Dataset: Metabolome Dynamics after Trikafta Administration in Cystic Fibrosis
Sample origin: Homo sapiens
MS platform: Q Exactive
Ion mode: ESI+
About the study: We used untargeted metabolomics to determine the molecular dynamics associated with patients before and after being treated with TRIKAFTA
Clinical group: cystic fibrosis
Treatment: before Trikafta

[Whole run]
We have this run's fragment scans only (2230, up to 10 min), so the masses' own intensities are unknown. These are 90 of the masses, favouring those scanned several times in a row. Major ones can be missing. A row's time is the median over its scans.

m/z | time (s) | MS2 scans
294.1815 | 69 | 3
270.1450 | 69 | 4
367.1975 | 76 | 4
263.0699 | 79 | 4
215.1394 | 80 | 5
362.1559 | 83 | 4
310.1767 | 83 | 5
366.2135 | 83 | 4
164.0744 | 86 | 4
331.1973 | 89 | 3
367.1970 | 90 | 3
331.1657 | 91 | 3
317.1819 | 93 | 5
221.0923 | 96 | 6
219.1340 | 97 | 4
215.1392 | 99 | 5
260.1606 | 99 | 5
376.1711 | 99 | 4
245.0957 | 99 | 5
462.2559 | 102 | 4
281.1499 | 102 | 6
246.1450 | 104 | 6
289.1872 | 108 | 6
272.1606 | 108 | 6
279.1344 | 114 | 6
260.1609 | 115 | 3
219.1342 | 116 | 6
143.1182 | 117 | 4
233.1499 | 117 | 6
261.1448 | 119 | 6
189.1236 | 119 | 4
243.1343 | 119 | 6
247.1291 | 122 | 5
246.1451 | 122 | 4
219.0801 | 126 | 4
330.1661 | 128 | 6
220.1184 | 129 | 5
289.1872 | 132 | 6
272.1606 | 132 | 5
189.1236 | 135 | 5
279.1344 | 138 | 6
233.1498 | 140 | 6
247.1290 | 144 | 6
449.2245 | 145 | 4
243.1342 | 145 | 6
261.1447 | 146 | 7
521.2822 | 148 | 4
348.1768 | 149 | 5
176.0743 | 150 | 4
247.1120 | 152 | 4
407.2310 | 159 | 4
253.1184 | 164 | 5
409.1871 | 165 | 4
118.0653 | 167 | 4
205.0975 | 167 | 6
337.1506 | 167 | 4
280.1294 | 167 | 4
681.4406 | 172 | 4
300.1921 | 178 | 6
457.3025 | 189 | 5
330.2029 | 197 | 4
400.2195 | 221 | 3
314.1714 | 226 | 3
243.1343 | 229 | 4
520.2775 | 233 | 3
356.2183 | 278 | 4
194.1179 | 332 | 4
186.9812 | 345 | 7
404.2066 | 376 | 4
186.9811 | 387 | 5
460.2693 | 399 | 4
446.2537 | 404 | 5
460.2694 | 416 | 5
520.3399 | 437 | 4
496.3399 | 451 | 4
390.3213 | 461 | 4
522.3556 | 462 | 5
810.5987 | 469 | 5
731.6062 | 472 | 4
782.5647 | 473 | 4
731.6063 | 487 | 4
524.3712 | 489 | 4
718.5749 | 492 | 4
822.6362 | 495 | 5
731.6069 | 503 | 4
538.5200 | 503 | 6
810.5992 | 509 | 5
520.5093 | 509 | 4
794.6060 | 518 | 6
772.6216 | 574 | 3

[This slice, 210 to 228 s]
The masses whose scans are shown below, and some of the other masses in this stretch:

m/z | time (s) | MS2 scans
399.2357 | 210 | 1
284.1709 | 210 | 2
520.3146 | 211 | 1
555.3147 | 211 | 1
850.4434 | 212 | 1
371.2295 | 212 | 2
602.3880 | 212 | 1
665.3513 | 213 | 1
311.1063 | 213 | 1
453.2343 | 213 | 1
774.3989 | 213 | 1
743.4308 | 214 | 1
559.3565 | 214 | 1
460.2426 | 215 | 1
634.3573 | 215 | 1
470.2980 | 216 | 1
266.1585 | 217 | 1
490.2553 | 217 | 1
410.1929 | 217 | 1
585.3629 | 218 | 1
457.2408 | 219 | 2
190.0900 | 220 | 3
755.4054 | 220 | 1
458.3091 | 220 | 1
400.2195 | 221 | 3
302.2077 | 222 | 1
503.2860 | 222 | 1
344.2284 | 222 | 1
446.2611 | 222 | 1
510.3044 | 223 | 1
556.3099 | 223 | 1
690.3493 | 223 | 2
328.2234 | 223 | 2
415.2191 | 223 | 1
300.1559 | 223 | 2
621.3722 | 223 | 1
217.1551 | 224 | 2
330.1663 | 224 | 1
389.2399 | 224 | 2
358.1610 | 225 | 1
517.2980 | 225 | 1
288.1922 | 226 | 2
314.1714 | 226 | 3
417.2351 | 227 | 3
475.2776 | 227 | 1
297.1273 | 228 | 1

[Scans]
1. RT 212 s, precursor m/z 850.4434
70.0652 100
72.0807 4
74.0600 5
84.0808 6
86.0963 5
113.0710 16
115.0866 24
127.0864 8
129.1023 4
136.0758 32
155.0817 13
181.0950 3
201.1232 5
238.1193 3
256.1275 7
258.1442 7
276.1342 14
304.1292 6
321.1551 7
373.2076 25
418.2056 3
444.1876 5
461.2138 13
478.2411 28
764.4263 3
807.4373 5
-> Fragments with one fitting formula: 155.0817 C7H11N2O2+, 136.0758 C8H10NO+, 127.0864 C6H11N2O+, 115.0866 C5H11N2O+, 113.0710 C5H9N2O+, 84.0808 C5H10N+, 70.0652 C4H8N+. Commonly read as 136.0758 (tyrosine immonium), 70.0652 (proline immonium), though other structures fit.

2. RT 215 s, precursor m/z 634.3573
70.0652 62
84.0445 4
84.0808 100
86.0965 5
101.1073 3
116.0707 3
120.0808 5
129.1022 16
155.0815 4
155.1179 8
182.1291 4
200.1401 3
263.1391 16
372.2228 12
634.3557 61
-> Fragments with one fitting formula: 155.1179 C8H15N2O+, 129.1022 C6H13N2O+, 120.0808 C8H10N+, 86.0965 C5H12N+, 84.0808 C5H10N+, 70.0652 C4H8N+. Commonly read as 84.0808 (lysine or pipecolate immonium), 70.0652 (proline immonium), though other structures fit.

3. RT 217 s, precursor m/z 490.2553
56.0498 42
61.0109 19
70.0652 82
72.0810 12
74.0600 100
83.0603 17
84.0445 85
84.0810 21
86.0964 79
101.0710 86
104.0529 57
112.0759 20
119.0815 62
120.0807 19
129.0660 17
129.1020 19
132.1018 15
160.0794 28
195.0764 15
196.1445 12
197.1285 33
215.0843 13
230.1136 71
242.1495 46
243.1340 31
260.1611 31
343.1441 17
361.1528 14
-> Fragments with one fitting formula: 132.1018 C6H14NO2+, 129.0660 C5H9N2O2+, 120.0807 C8H10N+, 119.0815 C4H11N2O2+, 112.0759 C6H10NO+, 101.0710 C4H9N2O+, 86.0964 C5H12N+, 84.0810 C5H10N+, 84.0445 C4H6NO+, 83.0603 C4H7N2+, 74.0600 C3H8NO+, 72.0810 C4H10N+, 70.0652 C4H8N+, 56.0498 C3H6N+. Commonly read as 120.0807 (phenylalanine immonium), 86.0964 (leucine or isoleucine immonium), 84.0810 (lysine or pipecolate immonium), though other structures fit. Ranked ion formulas (unconfirmed): C25H36N3O7+ 0.23.

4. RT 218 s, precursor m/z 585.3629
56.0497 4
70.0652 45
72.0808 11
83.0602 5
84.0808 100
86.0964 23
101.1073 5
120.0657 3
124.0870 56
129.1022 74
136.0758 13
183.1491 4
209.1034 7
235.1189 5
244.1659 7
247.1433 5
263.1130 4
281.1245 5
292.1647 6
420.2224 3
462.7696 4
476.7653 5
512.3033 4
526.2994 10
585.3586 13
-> Tentative composition C27H49N6O8+. Another ion of the same compound would help confirm this. (p = 0.53).
Peaks:
585.3586 precursor
292.1647 C15H22N3O3+
281.1245 C12H17N4O4+
247.1433 C14H19N2O2+
244.1659 C11H22N3O3+
235.1189 C11H15N4O2+
209.1034 C9H13N4O2+
183.1491 C10H19N2O+
136.0758 C8H10NO+
129.1022 C6H13N2O+
124.0870 C6H10N3+
101.1073 C5H13N2+
86.0964 C5H12N+
84.0808 C5H10N+
83.0602 C4H7N2+
72.0808 C4H10N+
70.0652 C4H8N+
56.0497 C3H6N+

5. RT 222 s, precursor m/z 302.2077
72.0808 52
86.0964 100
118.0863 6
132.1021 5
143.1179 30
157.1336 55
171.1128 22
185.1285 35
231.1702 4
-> [M+H]+ of C14H27N3O4; a weak lead is Ala-Ile-Val, CCC(C)C(NC(=O)C(C)N)C(=O)NC(C(=O)O)C(C)C or something close to it. (p = 0.56).
Peaks:
231.1702 C11H23N2O3+
185.1285 C9H17N2O2+
171.1128 C8H15N2O2+
157.1336 C8H17N2O+
143.1179 C7H15N2O+
132.1021 C6H14NO2+
118.0863 C5H12NO2+
86.0964 C5H12N+
72.0808 C4H10N+

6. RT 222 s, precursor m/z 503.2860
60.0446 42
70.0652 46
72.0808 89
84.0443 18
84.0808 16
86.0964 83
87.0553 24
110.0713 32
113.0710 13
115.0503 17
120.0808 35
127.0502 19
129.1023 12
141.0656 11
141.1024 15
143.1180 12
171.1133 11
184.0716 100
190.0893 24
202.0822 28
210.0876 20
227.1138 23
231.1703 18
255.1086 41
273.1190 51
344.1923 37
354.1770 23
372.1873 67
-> Fragments with one fitting formula: 171.1133 C8H15N2O2+, 143.1180 C7H15N2O+, 141.1024 C7H13N2O+, 141.0656 C6H9N2O2+, 129.1023 C6H13N2O+, 127.0502 C5H7N2O2+, 120.0808 C8H10N+, 115.0503 C4H7N2O2+, 113.0710 C5H9N2O+, 110.0713 C5H8N3+, 87.0553 C3H7N2O+, 86.0964 C5H12N+, 84.0808 C5H10N+, 84.0443 C4H6NO+, 72.0808 C4H10N+, 70.0652 C4H8N+, 60.0446 C2H6NO+. Commonly read as 120.0808 (phenylalanine immonium), 110.0713 (histidine immonium), 84.0808 (lysine or pipecolate immonium), though other structures fit.

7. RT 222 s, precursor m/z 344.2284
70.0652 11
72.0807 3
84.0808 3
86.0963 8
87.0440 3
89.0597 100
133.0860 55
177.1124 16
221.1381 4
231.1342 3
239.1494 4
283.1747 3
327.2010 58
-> [M+NH4]+ of C14H30O8: heptaethylene glycol, OCCOCCOCCOCCOCCOCCOCCO. (p = 0.95).
Ranked candidates for C14H30O8 [M+NH4]+:
heptaethylene glycol, OCCOCCOCCOCCOCCOCCOCCO (95%)
not listed (5%)
Peaks:
327.2010 C14H31O8+
177.1124 C8H17O4+
133.0860 C6H13O3+
89.0597 C4H9O2+

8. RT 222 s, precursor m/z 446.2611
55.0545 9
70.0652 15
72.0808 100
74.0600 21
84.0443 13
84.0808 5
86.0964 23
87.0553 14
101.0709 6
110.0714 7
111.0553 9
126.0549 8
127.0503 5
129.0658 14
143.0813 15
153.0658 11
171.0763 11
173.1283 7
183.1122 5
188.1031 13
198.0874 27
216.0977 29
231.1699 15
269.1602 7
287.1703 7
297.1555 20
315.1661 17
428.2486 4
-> Ion C19H36N5O7+, likely [M+H]+ of C19H35N5O7; structure open. (p = 0.99).
Ranked candidates for C19H35N5O7 [M+H]+:
CC(C)CC(NC(=O)C(NC(=O)C(NC(=O)C(N)CC(N)=O)C(C)O)C(C)C)C(=O)O (in silico) (17%)
CCC(C)C(NC(=O)C(NC(=O)C(NC(=O)C(N)CC(N)=O)C(C)O)C(C)C)C(=O)O (in silico) (4%)
not listed (79%)
Peaks:
428.2486 C19H34N5O6+
315.1661 C13H23N4O5+
297.1555 C13H21N4O4+
287.1703 C12H23N4O4+
231.1699 C11H23N2O3+
216.0977 C8H14N3O4+
198.0874 C8H12N3O3+
188.1031 C7H14N3O3+
183.1122 C9H15N2O2+
173.1283 C8H17N2O2+
171.0763 C7H11N2O3+
153.0658 C7H9N2O2+
143.0813 C6H11N2O2+
129.0658 C5H9N2O2+
127.0503 C5H7N2O2+
126.0549 C6H8NO2+
111.0553 C5H7N2O+
110.0714 C5H8N3+
101.0709 C4H9N2O+
87.0553 C3H7N2O+
86.0964 C5H12N+
84.0808 C5H10N+
84.0443 C4H6NO+
74.0600 C3H8NO+
72.0808 C4H10N+
70.0652 C4H8N+
55.0545 C4H7+

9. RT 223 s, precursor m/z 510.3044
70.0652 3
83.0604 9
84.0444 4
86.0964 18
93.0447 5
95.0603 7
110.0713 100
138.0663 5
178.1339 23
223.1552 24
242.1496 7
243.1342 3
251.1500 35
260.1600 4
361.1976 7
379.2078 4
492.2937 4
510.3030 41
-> Ion C23H40N7O6+, likely [M+H]+ of C23H39N7O6; structure open. (p = 0.75).
Peaks:
510.3030 precursor
361.1976 C17H25N6O3+
260.1600 C11H22N3O4+
242.1496 C11H20N3O3+
223.1552 C11H19N4O+
178.1339 C10H16N3+
138.0663 C6H8N3O+
110.0713 C5H8N3+
95.0603 C5H7N2+
93.0447 C5H5N2+
86.0964 C5H12N+
83.0604 C4H7N2+

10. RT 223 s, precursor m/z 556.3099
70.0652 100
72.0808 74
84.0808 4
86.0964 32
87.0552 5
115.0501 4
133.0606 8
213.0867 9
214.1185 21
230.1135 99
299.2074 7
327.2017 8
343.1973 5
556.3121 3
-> Ion C24H42N7O8+, likely [M+H]+ of C24H41N7O8; structure open. (p = 0.99).
Peaks:
556.3121 precursor
343.1973 C15H27N4O5+
299.2074 C14H27N4O3+
230.1135 C9H16N3O4+
214.1185 C9H16N3O3+
213.0867 C9H13N2O4+
133.0606 C4H9N2O3+
87.0552 C3H7N2O+
86.0964 C5H12N+
84.0808 C5H10N+
72.0808 C4H10N+
70.0652 C4H8N+

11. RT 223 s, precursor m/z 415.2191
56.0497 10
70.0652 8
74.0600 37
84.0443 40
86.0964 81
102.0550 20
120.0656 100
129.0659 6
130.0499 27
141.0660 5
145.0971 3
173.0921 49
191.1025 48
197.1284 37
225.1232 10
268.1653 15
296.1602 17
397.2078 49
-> Ion C18H31N4O7+, likely [M+H]+ of C18H30N4O7; structure open. (p = 0.90).
Peaks:
397.2078 C18H29N4O6+
296.1602 C14H22N3O4+
268.1653 C13H22N3O3+
225.1232 C11H17N2O3+
197.1284 C10H17N2O2+
191.1025 C7H15N2O4+
173.0921 C7H13N2O3+
141.0660 C6H9N2O2+
130.0499 C5H8NO3+
129.0659 C5H9N2O2+
120.0656 C4H10NO3+
102.0550 C4H8NO2+
86.0964 C5H12N+
84.0443 C4H6NO+
74.0600 C3H8NO+
70.0652 C4H8N+
56.0497 C3H6N+

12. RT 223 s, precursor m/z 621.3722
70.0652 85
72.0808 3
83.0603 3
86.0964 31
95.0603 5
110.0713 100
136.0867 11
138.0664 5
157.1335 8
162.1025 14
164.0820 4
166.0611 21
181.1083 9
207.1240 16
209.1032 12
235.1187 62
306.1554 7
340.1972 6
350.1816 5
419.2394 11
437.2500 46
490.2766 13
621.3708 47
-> Ion C29H49N8O7+, likely [M+H]+ of C29H48N8O7; structure open. (p = 0.98). Class: Polypeptides.
Peaks:
621.3708 precursor
490.2766 C23H36N7O5+
437.2500 C20H33N6O5+
419.2394 C20H31N6O4+
350.1816 C16H24N5O4+
340.1972 C15H26N5O4+
209.1032 C9H13N4O2+
207.1240 C10H15N4O+
181.1083 C8H13N4O+
166.0611 C7H8N3O2+
162.1025 C9H12N3+
157.1335 C8H17N2O+
138.0664 C6H8N3O+
136.0867 C7H10N3+
110.0713 C5H8N3+
95.0603 C5H7N2+
86.0964 C5H12N+
70.0652 C4H8N+

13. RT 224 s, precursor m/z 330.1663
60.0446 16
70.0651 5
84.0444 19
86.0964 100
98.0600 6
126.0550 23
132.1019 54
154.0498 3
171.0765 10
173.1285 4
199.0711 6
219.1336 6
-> Ion C14H24N3O6+, likely [M+H]+ of C14H23N3O6; structure open. (p = 0.77).
Ranked candidates for C14H23N3O6 [M+H]+:
CC(C)CC(NC(=O)C(CO)NC(=O)C1CCC(=O)N1)C(=O)O (in silico) (7%)
CCC(C)C(NC(=O)C(CO)NC(=O)C1CCC(=O)N1)C(=O)O (in silico) (7%)
not listed (86%)
Peaks:
219.1336 C9H19N2O4+
199.0711 C8H11N2O4+
171.0765 C7H11N2O3+
132.1019 C6H14NO2+
126.0550 C6H8NO2+
98.0600 C5H8NO+
86.0964 C5H12N+
84.0444 C4H6NO+
70.0651 C4H8N+
60.0446 C2H6NO+

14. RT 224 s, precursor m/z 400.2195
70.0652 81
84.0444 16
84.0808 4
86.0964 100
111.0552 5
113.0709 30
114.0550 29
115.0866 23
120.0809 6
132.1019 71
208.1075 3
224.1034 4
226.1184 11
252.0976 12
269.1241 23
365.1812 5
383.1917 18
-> Ion C17H30N5O6+, likely [M+H]+ of C17H29N5O6; structure open. (p = 0.73).
Ranked candidates for C17H29N5O6 [M+H]+:
CC(C)CC(NC(=O)C(CCCNC(N)=O)NC(=O)C1CCC(=O)N1)C(=O)O (in silico) (9%)
CCC(C)C(NC(=O)C(CCCNC(N)=O)NC(=O)C1CCC(=O)N1)C(=O)O (in silico) (7%)
not listed (84%)
Peaks:
383.1917 C17H27N4O6+
365.1812 C17H25N4O5+
269.1241 C11H17N4O4+
252.0976 C11H14N3O4+
226.1184 C10H16N3O3+
132.1019 C6H14NO2+
120.0809 C8H10N+
115.0866 C5H11N2O+
114.0550 C5H8NO2+
113.0709 C5H9N2O+
111.0552 C5H7N2O+
86.0964 C5H12N+
84.0808 C5H10N+
84.0444 C4H6NO+
70.0652 C4H8N+

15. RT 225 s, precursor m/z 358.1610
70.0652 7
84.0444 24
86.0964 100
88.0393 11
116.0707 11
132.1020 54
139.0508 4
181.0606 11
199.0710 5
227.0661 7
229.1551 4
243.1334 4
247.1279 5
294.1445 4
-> Ion C15H24N3O7+, likely [M+H]+ of C15H23N3O7; structure open. (p = 0.92).
Ranked candidates for C15H23N3O7 [M+H]+:
CCC(C)C(NC(=O)C(CC(=O)O)NC(=O)C1CCC(=O)N1)C(=O)O (in silico) (14%)
not listed (86%)
Peaks:
294.1445 C14H20N3O4+
247.1279 C10H19N2O5+
243.1334 C11H19N2O4+
227.0661 C9H11N2O5+
199.0710 C8H11N2O4+
181.0606 C8H9N2O3+
139.0508 C6H7N2O2+
132.1020 C6H14NO2+
116.0707 C5H10NO2+
88.0393 C3H6NO2+
86.0964 C5H12N+
84.0444 C4H6NO+
70.0652 C4H8N+

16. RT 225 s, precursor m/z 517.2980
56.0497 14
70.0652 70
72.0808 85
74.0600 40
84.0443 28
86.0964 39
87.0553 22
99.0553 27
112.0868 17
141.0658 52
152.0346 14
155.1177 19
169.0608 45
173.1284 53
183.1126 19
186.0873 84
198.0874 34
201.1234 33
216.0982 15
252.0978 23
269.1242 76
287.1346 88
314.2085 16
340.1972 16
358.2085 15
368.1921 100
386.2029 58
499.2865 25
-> [M+H]+ of C22H40N6O8; a weak lead is CC(C)CC(NC(=O)C(NC(=O)C(NC(=O)C(CC(N)=O)NC(=O)C(C)N)C(C)O)C(C)C)C(=O)O or something close to it. (p = 0.51).
Ranked candidates for C22H40N6O8 [M+H]+:
CC(C)CC(NC(=O)C(NC(=O)C(NC(=O)C(CC(N)=O)NC(=O)C(C)N)C(C)O)C(C)C)C(=O)O (11%)
not listed (89%)
Peaks:
499.2865 C22H39N6O7+
386.2029 C16H28N5O6+
368.1921 C16H26N5O5+
358.2085 C15H28N5O5+
314.2085 C15H28N3O4+
287.1346 C11H19N4O5+
252.0978 C11H14N3O4+
216.0982 C8H14N3O4+
201.1234 C9H17N2O3+
198.0874 C8H12N3O3+
186.0873 C7H12N3O3+
183.1126 C9H15N2O2+
173.1284 C8H17N2O2+
169.0608 C7H9N2O3+
155.1177 C8H15N2O+
152.0346 C7H6NO3+
141.0658 C6H9N2O2+
112.0868 C5H10N3+
99.0553 C4H7N2O+
87.0553 C3H7N2O+
86.0964 C5H12N+
84.0443 C4H6NO+
74.0600 C3H8NO+
72.0808 C4H10N+
70.0652 C4H8N+
56.0497 C3H6N+

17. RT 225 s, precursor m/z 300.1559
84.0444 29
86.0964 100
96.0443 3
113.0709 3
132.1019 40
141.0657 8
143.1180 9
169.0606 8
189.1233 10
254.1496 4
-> Ion C13H22N3O5+, likely [M+H]+ of C13H21N3O5; structure open. (p = 0.88).
Ranked candidates for C13H21N3O5 [M+H]+:
CC(C)CC(NC(=O)CNC(=O)C1CCC(=O)N1)C(=O)O (in silico) (15%)
not listed (85%)
Peaks:
254.1496 C12H20N3O3+
189.1233 C8H17N2O3+
169.0606 C7H9N2O3+
143.1180 C7H15N2O+
141.0657 C6H9N2O2+
132.1019 C6H14NO2+
86.0964 C5H12N+
84.0444 C4H6NO+

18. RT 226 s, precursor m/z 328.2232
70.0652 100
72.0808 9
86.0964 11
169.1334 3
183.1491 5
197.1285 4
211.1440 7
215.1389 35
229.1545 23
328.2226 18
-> Ion C16H30N3O4+, likely [M+H]+ of C16H29N3O4; structure open. (p = 0.99).
Ranked candidates for C16H29N3O4 [M+H]+:
Ile-Pro-Val, CCC(C)C(N)C(=O)N1CCCC1C(=O)NC(C(=O)O)C(C)C (28%)
Leu-Pro-Val, CC(C)CC(N)C(=O)N1CCCC1C(=O)NC(C(=O)O)C(C)C (10%)
CCC(C)C(NC(=O)C1CCCN1C(=O)C(N)C(C)C)C(=O)O (3%)
not listed (59%)
Peaks:
328.2226 precursor
229.1545 C11H21N2O3+
215.1389 C10H19N2O3+
211.1440 C11H19N2O2+
183.1491 C10H19N2O+
86.0964 C5H12N+
72.0808 C4H10N+
70.0652 C4H8N+

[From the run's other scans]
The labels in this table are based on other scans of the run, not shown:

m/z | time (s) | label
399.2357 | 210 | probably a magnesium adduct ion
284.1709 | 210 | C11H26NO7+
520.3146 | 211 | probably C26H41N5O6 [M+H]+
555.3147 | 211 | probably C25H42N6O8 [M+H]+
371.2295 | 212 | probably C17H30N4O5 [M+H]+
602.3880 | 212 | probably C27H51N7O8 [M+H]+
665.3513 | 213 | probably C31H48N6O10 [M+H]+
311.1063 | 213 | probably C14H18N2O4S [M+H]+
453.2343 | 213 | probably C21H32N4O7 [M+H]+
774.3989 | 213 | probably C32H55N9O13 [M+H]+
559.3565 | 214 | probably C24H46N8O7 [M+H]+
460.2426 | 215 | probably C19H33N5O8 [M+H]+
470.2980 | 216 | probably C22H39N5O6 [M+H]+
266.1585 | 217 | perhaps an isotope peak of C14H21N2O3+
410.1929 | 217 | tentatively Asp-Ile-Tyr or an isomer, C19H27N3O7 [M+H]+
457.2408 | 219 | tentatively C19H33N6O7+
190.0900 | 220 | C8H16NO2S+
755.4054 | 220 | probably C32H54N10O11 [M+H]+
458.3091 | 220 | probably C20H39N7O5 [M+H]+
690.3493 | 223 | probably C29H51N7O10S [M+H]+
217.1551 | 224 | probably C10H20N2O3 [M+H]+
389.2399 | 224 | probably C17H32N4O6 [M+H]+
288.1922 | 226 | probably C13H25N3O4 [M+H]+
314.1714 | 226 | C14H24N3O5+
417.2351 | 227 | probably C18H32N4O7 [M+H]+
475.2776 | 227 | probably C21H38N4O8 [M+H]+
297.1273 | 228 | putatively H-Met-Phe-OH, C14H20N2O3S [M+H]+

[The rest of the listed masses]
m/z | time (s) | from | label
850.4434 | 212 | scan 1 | no label
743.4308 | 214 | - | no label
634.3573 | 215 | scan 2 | no label
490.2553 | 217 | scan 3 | no label
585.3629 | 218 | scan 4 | tentatively C27H49N6O8+
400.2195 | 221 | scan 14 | probably C17H29N5O6 [M+H]+
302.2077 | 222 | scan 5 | tentatively Ala-Ile-Val or an isomer, C14H27N3O4 [M+H]+
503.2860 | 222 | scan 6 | no label
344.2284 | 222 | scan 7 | heptaethylene glycol, C14H30O8 [M+NH4]+, usually a lab contaminant
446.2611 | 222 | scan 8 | probably C19H35N5O7 [M+H]+
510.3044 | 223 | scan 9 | probably C23H39N7O6 [M+H]+
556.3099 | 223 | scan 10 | probably C24H41N7O8 [M+H]+
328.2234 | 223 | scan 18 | probably C16H29N3O4 [M+H]+
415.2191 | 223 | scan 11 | probably C18H30N4O7 [M+H]+
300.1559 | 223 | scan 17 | probably C13H21N3O5 [M+H]+
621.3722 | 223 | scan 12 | probably C29H48N8O7 [M+H]+
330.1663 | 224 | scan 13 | probably C14H23N3O6 [M+H]+
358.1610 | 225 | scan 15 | probably C15H23N3O7 [M+H]+
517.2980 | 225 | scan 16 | tentatively CC(C)CC(NC(=O)C(NC(=O)C(NC(=O)C(CC(N)=O)NC(=O)C(C)N)C(C)O)C(C)C)C(=O)O or an isomer, C22H40N6O8 [M+H]+